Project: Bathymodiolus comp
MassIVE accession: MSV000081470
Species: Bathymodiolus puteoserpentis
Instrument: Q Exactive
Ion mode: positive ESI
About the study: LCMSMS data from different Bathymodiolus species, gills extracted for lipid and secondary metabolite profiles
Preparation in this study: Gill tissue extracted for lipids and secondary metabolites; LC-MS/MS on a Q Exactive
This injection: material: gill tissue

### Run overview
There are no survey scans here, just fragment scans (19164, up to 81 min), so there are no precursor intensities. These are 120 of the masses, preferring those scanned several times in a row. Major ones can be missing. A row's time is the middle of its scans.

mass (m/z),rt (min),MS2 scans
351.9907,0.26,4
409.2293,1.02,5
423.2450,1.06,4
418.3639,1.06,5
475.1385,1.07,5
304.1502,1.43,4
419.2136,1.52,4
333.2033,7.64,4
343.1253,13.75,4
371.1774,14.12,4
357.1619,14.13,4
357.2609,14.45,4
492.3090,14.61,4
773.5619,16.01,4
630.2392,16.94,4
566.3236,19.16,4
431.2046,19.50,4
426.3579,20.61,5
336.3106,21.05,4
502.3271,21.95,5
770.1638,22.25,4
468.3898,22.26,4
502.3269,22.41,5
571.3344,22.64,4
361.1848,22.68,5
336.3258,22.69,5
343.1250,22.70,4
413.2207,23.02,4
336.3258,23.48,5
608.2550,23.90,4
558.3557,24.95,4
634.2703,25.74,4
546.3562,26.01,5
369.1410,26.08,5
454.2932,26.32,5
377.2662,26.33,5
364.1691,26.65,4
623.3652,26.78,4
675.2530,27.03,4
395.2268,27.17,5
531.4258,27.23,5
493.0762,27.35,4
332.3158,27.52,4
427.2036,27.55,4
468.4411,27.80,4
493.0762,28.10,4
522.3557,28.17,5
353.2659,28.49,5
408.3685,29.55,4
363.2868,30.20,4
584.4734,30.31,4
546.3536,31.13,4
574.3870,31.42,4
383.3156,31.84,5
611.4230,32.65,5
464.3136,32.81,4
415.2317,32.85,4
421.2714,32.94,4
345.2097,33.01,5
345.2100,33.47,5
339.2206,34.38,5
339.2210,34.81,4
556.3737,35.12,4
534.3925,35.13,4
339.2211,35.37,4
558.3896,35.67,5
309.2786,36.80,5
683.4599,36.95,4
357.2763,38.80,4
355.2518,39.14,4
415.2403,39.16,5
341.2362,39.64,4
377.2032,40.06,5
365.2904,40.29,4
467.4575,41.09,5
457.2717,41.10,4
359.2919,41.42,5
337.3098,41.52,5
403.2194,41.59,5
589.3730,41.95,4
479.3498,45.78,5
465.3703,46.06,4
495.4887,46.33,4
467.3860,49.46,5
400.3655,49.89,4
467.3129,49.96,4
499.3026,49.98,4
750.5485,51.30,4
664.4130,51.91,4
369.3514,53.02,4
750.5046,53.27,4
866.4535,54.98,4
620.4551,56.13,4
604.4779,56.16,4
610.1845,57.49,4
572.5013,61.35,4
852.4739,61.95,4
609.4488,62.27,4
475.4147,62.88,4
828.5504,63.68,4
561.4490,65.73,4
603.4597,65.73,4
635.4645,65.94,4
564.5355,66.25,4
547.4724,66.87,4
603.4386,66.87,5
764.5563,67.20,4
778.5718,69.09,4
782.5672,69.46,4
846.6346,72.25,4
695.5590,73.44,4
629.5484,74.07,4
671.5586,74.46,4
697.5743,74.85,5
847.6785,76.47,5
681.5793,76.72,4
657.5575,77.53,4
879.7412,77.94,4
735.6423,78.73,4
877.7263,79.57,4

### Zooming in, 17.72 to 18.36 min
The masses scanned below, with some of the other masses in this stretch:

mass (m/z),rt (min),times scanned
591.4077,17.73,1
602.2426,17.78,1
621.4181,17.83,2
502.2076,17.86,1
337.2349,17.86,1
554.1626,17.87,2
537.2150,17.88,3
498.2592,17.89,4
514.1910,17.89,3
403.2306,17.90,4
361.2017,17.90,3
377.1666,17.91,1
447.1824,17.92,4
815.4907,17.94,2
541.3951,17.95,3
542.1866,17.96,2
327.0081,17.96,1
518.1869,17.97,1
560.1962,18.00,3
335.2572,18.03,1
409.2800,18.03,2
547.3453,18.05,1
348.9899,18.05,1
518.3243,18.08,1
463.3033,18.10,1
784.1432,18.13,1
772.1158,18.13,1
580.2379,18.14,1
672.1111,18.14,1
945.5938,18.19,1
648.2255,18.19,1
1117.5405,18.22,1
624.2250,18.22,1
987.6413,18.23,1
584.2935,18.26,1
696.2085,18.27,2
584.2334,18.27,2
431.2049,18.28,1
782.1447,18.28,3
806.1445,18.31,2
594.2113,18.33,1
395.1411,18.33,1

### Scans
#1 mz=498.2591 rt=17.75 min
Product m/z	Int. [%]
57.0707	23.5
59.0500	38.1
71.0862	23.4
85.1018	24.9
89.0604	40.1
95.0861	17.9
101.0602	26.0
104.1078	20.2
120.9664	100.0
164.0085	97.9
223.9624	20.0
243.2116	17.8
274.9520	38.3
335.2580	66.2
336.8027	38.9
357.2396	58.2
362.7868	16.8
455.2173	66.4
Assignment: Ion formula C23H42NNaO7P+; adduct and structure open. Confidence 0.97.
Fragment ions:
455.2173 C21H37NaO7P+
243.2116 C18H27+
164.0085 C2H8NNaO4P+
104.1078 C5H14NO+
101.0602 C5H9O2+
95.0861 C7H11+
89.0604 C4H9O2+
85.1018 C6H13+
71.0862 C5H11+
59.0500 C3H7O+
57.0707 C4H9+

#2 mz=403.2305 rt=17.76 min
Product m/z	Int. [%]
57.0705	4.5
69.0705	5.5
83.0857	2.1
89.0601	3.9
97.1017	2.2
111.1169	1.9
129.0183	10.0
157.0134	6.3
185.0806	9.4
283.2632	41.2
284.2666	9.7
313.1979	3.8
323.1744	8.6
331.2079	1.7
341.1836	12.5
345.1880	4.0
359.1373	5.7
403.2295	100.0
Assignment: Small ions: 97.1017 C7H13+, 89.0601 C4H9O2+, 69.0705 C5H9+, 57.0705 C4H9+. No formula scored well. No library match.

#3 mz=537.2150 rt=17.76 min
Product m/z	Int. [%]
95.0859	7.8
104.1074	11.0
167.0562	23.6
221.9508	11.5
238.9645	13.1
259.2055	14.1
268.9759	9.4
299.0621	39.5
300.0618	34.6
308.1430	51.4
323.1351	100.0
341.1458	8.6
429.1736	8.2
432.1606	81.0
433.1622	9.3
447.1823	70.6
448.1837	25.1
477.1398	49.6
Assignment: Small ions: 104.1074 C5H14NO+, 95.0859 C7H11+. No formula scored well. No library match.

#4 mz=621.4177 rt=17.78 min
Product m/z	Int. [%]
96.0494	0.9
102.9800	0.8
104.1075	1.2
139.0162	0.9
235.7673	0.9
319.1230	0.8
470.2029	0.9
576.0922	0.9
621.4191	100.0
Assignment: Ion formula C30H62NaO11+; adduct and structure open. Another ion of the same compound would help confirm this.

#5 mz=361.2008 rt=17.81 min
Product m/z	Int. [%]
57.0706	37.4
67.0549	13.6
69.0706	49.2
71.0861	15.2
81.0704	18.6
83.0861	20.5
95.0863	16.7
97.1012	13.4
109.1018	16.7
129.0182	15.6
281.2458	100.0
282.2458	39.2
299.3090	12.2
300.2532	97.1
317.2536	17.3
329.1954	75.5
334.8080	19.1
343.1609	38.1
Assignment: Tentative composition C16H34NaO5S+. Confidence 0.71.
Possible structures for C16H34O5S [M+Na]+ (probability):
hexadecoxy hydrogen sulfate, CCCCCCCCCCCCCCCCOOS(=O)(=O)O 11%
none of these 89%
Fragment ions:
281.2458 C16H34NaO2+
109.1018 C8H13+
97.1012 C7H13+
95.0863 C7H11+
83.0861 C6H11+
81.0704 C6H9+
71.0861 C5H11+
69.0706 C5H9+
67.0549 C5H7+
57.0706 C4H9+

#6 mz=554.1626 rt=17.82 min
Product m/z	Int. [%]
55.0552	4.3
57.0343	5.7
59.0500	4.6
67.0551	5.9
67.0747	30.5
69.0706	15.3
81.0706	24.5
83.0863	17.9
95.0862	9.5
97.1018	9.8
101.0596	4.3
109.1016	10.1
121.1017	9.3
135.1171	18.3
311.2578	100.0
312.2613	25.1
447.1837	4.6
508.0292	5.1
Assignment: Small ions: 135.1171 C10H15+, 121.1017 C9H13+, 109.1016 C8H13+, 97.1018 C7H13+, 95.0862 C7H11+, 83.0863 C6H11+, 81.0706 C6H9+, 69.0706 C5H9+, 67.0551 C5H7+. No formula scored well. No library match.

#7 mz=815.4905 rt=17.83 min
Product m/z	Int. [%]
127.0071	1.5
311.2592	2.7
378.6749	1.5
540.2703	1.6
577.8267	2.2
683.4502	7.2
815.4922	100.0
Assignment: Tentative composition C44H72NaO12+. Confidence 0.55.
Possible structures for C44H72O12 [M+Na]+ (probability):
Tetranactin, CCC1CC2CCC(O2)C(C)C(=O)OC(CC)CC2CCC(O2)C(C)C(=O)OC(CC)CC2CCC(O2)C(C)C(=O)OC(CC)CC2CCC(O2)C(C)C(=O)O1 18%
CCC1CC2CCC(O2)C(C)C(=O)OC(C)CC2CCC(O2)C(C)C(=O)OC(C(C)C)CC2CCC(O2)C(C)C(=O)OC(CC)CC2CCC(O2)C(C)C(=O)O1 4%
none of these 78%
Fragment ions:
815.4922 precursor
683.4502 C39H64NaO8+
540.2703 C29H41NaO8+•
311.2592 C19H35O3+

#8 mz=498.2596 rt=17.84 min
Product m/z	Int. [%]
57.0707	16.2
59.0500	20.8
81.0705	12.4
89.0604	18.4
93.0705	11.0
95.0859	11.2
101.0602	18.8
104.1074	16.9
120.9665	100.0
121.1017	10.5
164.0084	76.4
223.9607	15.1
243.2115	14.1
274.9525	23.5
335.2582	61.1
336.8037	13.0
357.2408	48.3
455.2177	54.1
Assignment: Ion formula C23H42NNaO7P+; adduct and structure open. Confidence 0.97. Class: Glycerophospholipids.
Fragment ions:
455.2177 C21H37NaO7P+
357.2408 C21H34NaO3+
335.2582 C21H35O3+
243.2115 C18H27+
164.0084 C2H8NNaO4P+
121.1017 C9H13+
104.1074 C5H14NO+
101.0602 C5H9O2+
95.0859 C7H11+
93.0705 C7H9+
89.0604 C4H9O2+
81.0705 C6H9+
59.0500 C3H7O+
57.0707 C4H9+

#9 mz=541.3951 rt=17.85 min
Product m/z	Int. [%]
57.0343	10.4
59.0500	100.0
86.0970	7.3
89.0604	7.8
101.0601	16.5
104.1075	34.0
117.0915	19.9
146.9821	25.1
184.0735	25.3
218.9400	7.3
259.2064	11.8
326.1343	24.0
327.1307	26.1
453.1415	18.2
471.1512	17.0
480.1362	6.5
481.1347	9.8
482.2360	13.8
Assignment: [M+H]+ of C27H56O10; best candidate, uncertain: PPG (9), CC(O)COC(C)COC(C)COC(C)COC(C)COC(C)COC(C)COC(C)COC(C)CO. Confidence 0.68. Class: Organooxygen compounds.
Possible structures for C27H56O10 [M+H]+ (probability):
PPG (9), CC(O)COC(C)COC(C)COC(C)COC(C)COC(C)COC(C)COC(C)COC(C)CO 68%
none of these 32%
Fragment ions:
259.2064 C18H27O+
117.0915 C6H13O2+
101.0601 C5H9O2+
89.0604 C4H9O2+
59.0500 C3H7O+
57.0343 C3H5O+

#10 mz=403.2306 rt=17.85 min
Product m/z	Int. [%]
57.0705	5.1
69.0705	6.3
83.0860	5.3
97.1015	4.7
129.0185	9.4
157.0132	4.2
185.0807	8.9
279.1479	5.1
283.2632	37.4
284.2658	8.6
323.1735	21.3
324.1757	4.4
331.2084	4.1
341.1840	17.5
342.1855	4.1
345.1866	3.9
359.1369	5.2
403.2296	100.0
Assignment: Small ions: 97.1015 C7H13+, 83.0860 C6H11+, 69.0705 C5H9+, 57.0705 C4H9+. No formula scored well. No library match.

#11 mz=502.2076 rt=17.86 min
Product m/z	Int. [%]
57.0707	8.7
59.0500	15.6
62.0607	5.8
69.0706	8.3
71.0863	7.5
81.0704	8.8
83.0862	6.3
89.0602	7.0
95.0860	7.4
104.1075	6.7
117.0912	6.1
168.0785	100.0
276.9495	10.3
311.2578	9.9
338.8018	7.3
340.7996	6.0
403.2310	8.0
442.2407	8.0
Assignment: Small ions: 117.0912 C6H13O2+, 104.1075 C5H14NO+, 95.0860 C7H11+, 89.0602 C4H9O2+, 83.0862 C6H11+, 81.0704 C6H9+, 71.0863 C5H11+, 69.0706 C5H9+, 62.0607 C2H8NO+, 57.0707 C4H9+. No formula scored well. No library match.

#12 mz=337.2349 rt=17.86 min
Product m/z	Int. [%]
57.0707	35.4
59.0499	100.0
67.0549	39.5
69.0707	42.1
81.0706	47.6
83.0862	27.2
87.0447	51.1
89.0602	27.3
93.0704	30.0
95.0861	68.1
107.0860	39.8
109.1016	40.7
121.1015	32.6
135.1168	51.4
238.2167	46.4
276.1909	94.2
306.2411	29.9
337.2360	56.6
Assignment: Tentative composition C18H34NaO4+. The call may need more than this one scan. Confidence 0.54.
Fragment ions:
337.2360 precursor
135.1168 C10H15+
121.1015 C9H13+
109.1016 C8H13+
107.0860 C8H11+
95.0861 C7H11+
93.0704 C7H9+
87.0447 C4H7O2+
83.0862 C6H11+
81.0706 C6H9+
69.0707 C5H9+
67.0549 C5H7+
59.0499 C3H7O+
57.0707 C4H9+

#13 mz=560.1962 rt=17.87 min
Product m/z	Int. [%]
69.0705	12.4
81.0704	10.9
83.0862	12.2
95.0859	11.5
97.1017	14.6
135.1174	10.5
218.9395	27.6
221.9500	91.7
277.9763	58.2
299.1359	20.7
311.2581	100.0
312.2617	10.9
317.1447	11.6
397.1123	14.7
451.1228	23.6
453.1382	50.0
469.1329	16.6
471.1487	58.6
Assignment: Neutral losses: C3H9NO2 to 469.1329. Small ions: 135.1174 C10H15+, 97.1017 C7H13+, 95.0859 C7H11+, 83.0862 C6H11+, 81.0704 C6H9+, 69.0705 C5H9+. No formula scored well. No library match.

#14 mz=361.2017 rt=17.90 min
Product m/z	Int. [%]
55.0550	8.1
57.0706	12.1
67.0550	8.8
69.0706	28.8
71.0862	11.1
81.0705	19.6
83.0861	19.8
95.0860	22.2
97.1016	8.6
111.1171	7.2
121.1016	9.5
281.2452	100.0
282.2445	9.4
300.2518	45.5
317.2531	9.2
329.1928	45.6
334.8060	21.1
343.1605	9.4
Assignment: Tentative composition C16H34NaO5S+. Confidence 0.71.
Possible structures for C16H34O5S [M+Na]+ (probability):
hexadecoxy hydrogen sulfate, CCCCCCCCCCCCCCCCOOS(=O)(=O)O 11%
none of these 89%
Fragment ions:
281.2452 C16H34NaO2+
121.1016 C9H13+
111.1171 C8H15+
97.1016 C7H13+
95.0860 C7H11+
83.0861 C6H11+
81.0705 C6H9+
71.0862 C5H11+
69.0706 C5H9+
67.0550 C5H7+
57.0706 C4H9+
55.0550 C4H7+

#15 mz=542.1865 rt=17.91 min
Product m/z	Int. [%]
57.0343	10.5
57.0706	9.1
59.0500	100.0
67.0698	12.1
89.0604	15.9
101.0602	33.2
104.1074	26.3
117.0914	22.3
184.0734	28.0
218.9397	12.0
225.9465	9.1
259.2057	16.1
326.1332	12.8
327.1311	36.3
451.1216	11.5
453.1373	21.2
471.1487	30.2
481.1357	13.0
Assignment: Small ions: 117.0914 C6H13O2+, 104.1074 C5H14NO+, 101.0602 C5H9O2+, 89.0604 C4H9O2+, 57.0706 C4H9+, 57.0343 C3H5O+. No formula scored well. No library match.

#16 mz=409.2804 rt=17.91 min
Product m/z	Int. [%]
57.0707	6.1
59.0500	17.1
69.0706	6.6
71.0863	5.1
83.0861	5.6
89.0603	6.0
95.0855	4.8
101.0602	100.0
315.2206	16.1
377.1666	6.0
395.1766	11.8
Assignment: Likely formula C20H40O8 ([M+H]+, ion C20H41O8+). Confidence 0.72.
Possible structures for C20H40O8 [M+H]+ (probability):
CC(=O)OCC(C)OCC(C)OCC(C)OCC(C)OCC(C)OCC(C)O (in silico) 5%
CC(=O)OC(C)COC(C)COC(C)COC(C)COC(C)COC(C)CO (in silico) 5%
none of these 90%
Fragment ions:
101.0602 C5H9O2+
95.0855 C7H11+
89.0603 C4H9O2+
83.0861 C6H11+
71.0863 C5H11+
69.0706 C5H9+
59.0500 C3H7O+
57.0707 C4H9+

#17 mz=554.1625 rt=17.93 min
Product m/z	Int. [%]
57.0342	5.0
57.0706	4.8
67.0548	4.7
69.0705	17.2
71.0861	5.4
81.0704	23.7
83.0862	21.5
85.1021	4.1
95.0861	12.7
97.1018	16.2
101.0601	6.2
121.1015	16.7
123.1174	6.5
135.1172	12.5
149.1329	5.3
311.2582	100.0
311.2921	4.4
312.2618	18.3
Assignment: Small ions: 149.1329 C11H17+, 135.1172 C10H15+, 123.1174 C9H15+, 121.1015 C9H13+, 101.0601 C5H9O2+, 97.1018 C7H13+, 95.0861 C7H11+, 83.0862 C6H11+, 81.0704 C6H9+, 71.0861 C5H11+, 69.0705 C5H9+, 57.0342 C3H5O+. No formula scored well. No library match.

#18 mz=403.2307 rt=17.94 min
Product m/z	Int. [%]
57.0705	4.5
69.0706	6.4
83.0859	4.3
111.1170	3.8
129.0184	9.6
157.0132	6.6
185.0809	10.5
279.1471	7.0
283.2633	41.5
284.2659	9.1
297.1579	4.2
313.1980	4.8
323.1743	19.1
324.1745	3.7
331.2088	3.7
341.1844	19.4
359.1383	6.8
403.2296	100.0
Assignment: Small ions: 111.1170 C8H15+, 83.0859 C6H11+, 69.0706 C5H9+, 57.0705 C4H9+. No formula scored well. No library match.

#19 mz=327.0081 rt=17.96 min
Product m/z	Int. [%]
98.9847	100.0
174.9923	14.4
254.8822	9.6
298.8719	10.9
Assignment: Tentative composition C9H19Cl3O4P+.

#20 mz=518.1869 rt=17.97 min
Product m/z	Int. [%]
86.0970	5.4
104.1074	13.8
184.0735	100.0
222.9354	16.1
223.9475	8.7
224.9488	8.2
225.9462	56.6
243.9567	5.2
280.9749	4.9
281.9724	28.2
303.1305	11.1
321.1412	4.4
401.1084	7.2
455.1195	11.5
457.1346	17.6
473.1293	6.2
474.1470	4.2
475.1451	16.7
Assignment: Small ions: 104.1074 C5H14NO+, 86.0970 C5H12N+. No formula scored well. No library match.

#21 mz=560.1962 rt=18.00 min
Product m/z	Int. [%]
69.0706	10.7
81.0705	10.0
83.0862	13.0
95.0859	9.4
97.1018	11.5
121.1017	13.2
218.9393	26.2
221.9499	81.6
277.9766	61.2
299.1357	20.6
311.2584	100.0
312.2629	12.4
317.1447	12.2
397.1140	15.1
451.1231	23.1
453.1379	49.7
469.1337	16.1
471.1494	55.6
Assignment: Neutral losses: C3H9NO2 to 469.1337. Small ions: 121.1017 C9H13+, 97.1018 C7H13+, 95.0859 C7H11+, 83.0862 C6H11+, 81.0705 C6H9+, 69.0706 C5H9+. No formula scored well. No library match.

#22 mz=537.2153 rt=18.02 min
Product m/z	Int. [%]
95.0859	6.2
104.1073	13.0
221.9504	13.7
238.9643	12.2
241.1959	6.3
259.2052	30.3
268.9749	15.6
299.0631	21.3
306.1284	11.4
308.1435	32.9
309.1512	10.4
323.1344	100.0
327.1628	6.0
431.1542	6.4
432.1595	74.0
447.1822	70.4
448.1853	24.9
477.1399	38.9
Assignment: Small ions: 104.1073 C5H14NO+, 95.0859 C7H11+. No formula scored well. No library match.

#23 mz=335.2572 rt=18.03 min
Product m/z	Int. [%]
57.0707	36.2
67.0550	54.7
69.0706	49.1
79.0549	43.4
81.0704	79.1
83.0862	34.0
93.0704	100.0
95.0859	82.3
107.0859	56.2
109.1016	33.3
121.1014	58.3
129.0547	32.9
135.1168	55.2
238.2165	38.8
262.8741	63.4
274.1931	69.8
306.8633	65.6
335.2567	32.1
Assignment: Tentatively the lipid MG 18:3 (C21H36O4, [M+H-H2O]+). Confidence 0.64.
Fragment ions:
335.2567 precursor
274.1931 C18H26O2+•
135.1168 C10H15+
129.0547 C6H9O3+
121.1014 C9H13+
109.1016 C8H13+
107.0859 C8H11+
95.0859 C7H11+
93.0704 C7H9+
83.0862 C6H11+
81.0704 C6H9+
79.0549 C6H7+
69.0706 C5H9+
67.0550 C5H7+
57.0707 C4H9+

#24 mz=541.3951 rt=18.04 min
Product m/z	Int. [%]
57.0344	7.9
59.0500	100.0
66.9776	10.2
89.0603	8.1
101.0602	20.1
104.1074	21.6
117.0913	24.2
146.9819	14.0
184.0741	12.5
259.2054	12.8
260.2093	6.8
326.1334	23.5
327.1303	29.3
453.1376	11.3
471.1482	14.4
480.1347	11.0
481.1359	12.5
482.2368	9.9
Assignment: [M+H]+ of C27H56O10; best candidate, uncertain: PPG (9), CC(O)COC(C)COC(C)COC(C)COC(C)COC(C)COC(C)COC(C)COC(C)CO.

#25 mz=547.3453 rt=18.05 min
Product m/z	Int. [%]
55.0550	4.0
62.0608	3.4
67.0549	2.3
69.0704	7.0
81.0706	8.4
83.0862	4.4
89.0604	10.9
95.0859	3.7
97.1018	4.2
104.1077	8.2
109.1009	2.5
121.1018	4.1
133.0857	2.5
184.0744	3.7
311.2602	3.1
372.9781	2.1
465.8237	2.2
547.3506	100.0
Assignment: Small ions: 121.1018 C9H13+, 104.1077 C5H14NO+, 97.1018 C7H13+, 95.0859 C7H11+, 89.0604 C4H9O2+, 83.0862 C6H11+, 81.0706 C6H9+, 69.0704 C5H9+, 67.0549 C5H7+, 62.0608 C2H8NO+, 55.0550 C4H7+. No formula scored well. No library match.

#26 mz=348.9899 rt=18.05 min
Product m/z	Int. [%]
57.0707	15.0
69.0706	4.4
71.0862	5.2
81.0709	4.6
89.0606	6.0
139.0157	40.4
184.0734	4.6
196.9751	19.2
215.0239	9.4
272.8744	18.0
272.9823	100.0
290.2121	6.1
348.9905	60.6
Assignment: [M+Na]+ of C9H18Cl3O4P; probably Tris(1-chloro-2-propyl)phosphate, CC(CCl)OP(=O)(OC(C)CCl)OC(C)CCl or a near isomer. Confidence 0.80. Class: Organic phosphoric acids and derivatives.
Possible structures for C9H18Cl3O4P [M+Na]+ (probability):
Tris(1-chloro-2-propyl)phosphate, CC(CCl)OP(=O)(OC(C)CCl)OC(C)CCl 47%
Tris(3-chloropropyl) phosphate, O=P(OCCCCl)(OCCCCl)OCCCCl 9%
Tris(2-chloropropyl) phosphate, CC(Cl)COP(=O)(OCC(C)Cl)OCC(C)Cl 6%
bis(1-chloropropan-2-yl) 2-chloropropyl phosphate, CC(Cl)COP(=O)(OC(C)CCl)OC(C)CCl 5%
none of these 33%
Fragment ions:
348.9905 precursor
81.0709 C6H9+
71.0862 C5H11+
69.0706 C5H9+
57.0707 C4H9+

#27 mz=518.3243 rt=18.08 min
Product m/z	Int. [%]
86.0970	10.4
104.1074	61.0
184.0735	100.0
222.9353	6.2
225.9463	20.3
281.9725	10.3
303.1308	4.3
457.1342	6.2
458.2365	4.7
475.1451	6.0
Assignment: Likely formula C26H48NO7P ([M+H]+, ion C26H49NO7P+). Confidence 0.86. Class: Glycerophospholipids.
Fragment ions:
184.0735 C5H15NO4P+
104.1074 C5H14NO+
86.0970 C5H12N+

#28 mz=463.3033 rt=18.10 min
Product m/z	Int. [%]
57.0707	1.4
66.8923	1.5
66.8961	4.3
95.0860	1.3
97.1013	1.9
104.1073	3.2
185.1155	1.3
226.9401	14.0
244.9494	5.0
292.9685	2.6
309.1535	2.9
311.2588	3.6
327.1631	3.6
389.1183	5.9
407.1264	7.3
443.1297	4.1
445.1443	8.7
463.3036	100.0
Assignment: Small ions: 104.1073 C5H14NO+, 97.1013 C7H13+, 95.0860 C7H11+, 57.0707 C4H9+. No formula scored well. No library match.

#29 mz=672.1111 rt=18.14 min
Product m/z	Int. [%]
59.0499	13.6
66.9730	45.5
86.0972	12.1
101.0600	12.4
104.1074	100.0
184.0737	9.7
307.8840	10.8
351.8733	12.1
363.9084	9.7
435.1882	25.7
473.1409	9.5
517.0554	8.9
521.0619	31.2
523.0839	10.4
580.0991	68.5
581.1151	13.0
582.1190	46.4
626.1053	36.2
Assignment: Small ions: 104.1074 C5H14NO+, 101.0600 C5H9O2+, 86.0972 C5H12N+, 59.0499 C3H7O+. No formula scored well. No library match.

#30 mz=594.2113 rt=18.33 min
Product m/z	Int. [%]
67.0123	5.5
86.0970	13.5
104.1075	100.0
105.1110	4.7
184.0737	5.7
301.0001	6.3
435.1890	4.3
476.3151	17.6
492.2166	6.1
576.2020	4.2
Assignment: Small ions: 104.1075 C5H14NO+, 86.0970 C5H12N+. Ranked ion formulas (unconfirmed): C27H36N3O10S+ 0.21. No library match.

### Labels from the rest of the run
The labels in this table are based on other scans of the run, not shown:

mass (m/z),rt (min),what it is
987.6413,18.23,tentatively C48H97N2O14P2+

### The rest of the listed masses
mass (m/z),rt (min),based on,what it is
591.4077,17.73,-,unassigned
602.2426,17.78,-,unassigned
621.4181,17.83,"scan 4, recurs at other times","probably C30H62NaO11+ (perhaps background, or a peak's tail)"
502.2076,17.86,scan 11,unassigned
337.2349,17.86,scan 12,tentatively C18H34NaO4+
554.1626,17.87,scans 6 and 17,unassigned
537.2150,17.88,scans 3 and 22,unassigned
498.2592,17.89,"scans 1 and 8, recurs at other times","C23H42NNaO7P+ (perhaps background, or a peak's tail)"
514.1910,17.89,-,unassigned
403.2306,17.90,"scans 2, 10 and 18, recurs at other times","unassigned (perhaps background, or a peak's tail)"
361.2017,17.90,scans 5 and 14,tentatively C16H34NaO5S+
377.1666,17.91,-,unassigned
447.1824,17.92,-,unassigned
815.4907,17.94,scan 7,tentatively C44H72NaO12+
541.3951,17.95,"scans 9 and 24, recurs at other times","tentatively PPG (9), C27H56O10 [M+H]+, usually a lab contaminant (perhaps background, or a peak's tail)"
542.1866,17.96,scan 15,unassigned
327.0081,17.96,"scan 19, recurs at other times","tentatively C9H19Cl3O4P+ (perhaps background, or a peak's tail)"
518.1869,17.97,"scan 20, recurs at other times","unassigned (perhaps background, or a peak's tail)"
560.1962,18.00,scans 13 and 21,unassigned
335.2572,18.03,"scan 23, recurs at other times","tentatively MG 18:3, C21H36O4 [M+H-H2O]+ (perhaps background, or a peak's tail)"
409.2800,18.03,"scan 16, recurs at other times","probably C20H40O8 [M+H]+ (perhaps background, or a peak's tail)"
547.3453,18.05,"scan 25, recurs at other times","unassigned (perhaps background, or a peak's tail)"
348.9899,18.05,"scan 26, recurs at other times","likely Tris(1-chloro-2-propyl)phosphate or an isomer, C9H18Cl3O4P [M+Na]+, usually a lab contaminant (perhaps background, or a peak's tail)"
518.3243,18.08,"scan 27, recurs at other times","probably C26H48NO7P [M+H]+ (perhaps background, or a peak's tail)"
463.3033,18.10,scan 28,unassigned
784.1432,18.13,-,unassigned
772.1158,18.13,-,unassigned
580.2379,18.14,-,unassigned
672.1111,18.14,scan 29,unassigned
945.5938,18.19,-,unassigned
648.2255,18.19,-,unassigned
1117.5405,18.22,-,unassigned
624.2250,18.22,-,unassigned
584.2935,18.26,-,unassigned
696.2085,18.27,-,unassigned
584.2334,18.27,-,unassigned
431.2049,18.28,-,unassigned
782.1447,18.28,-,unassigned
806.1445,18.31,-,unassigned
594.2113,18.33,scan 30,unassigned
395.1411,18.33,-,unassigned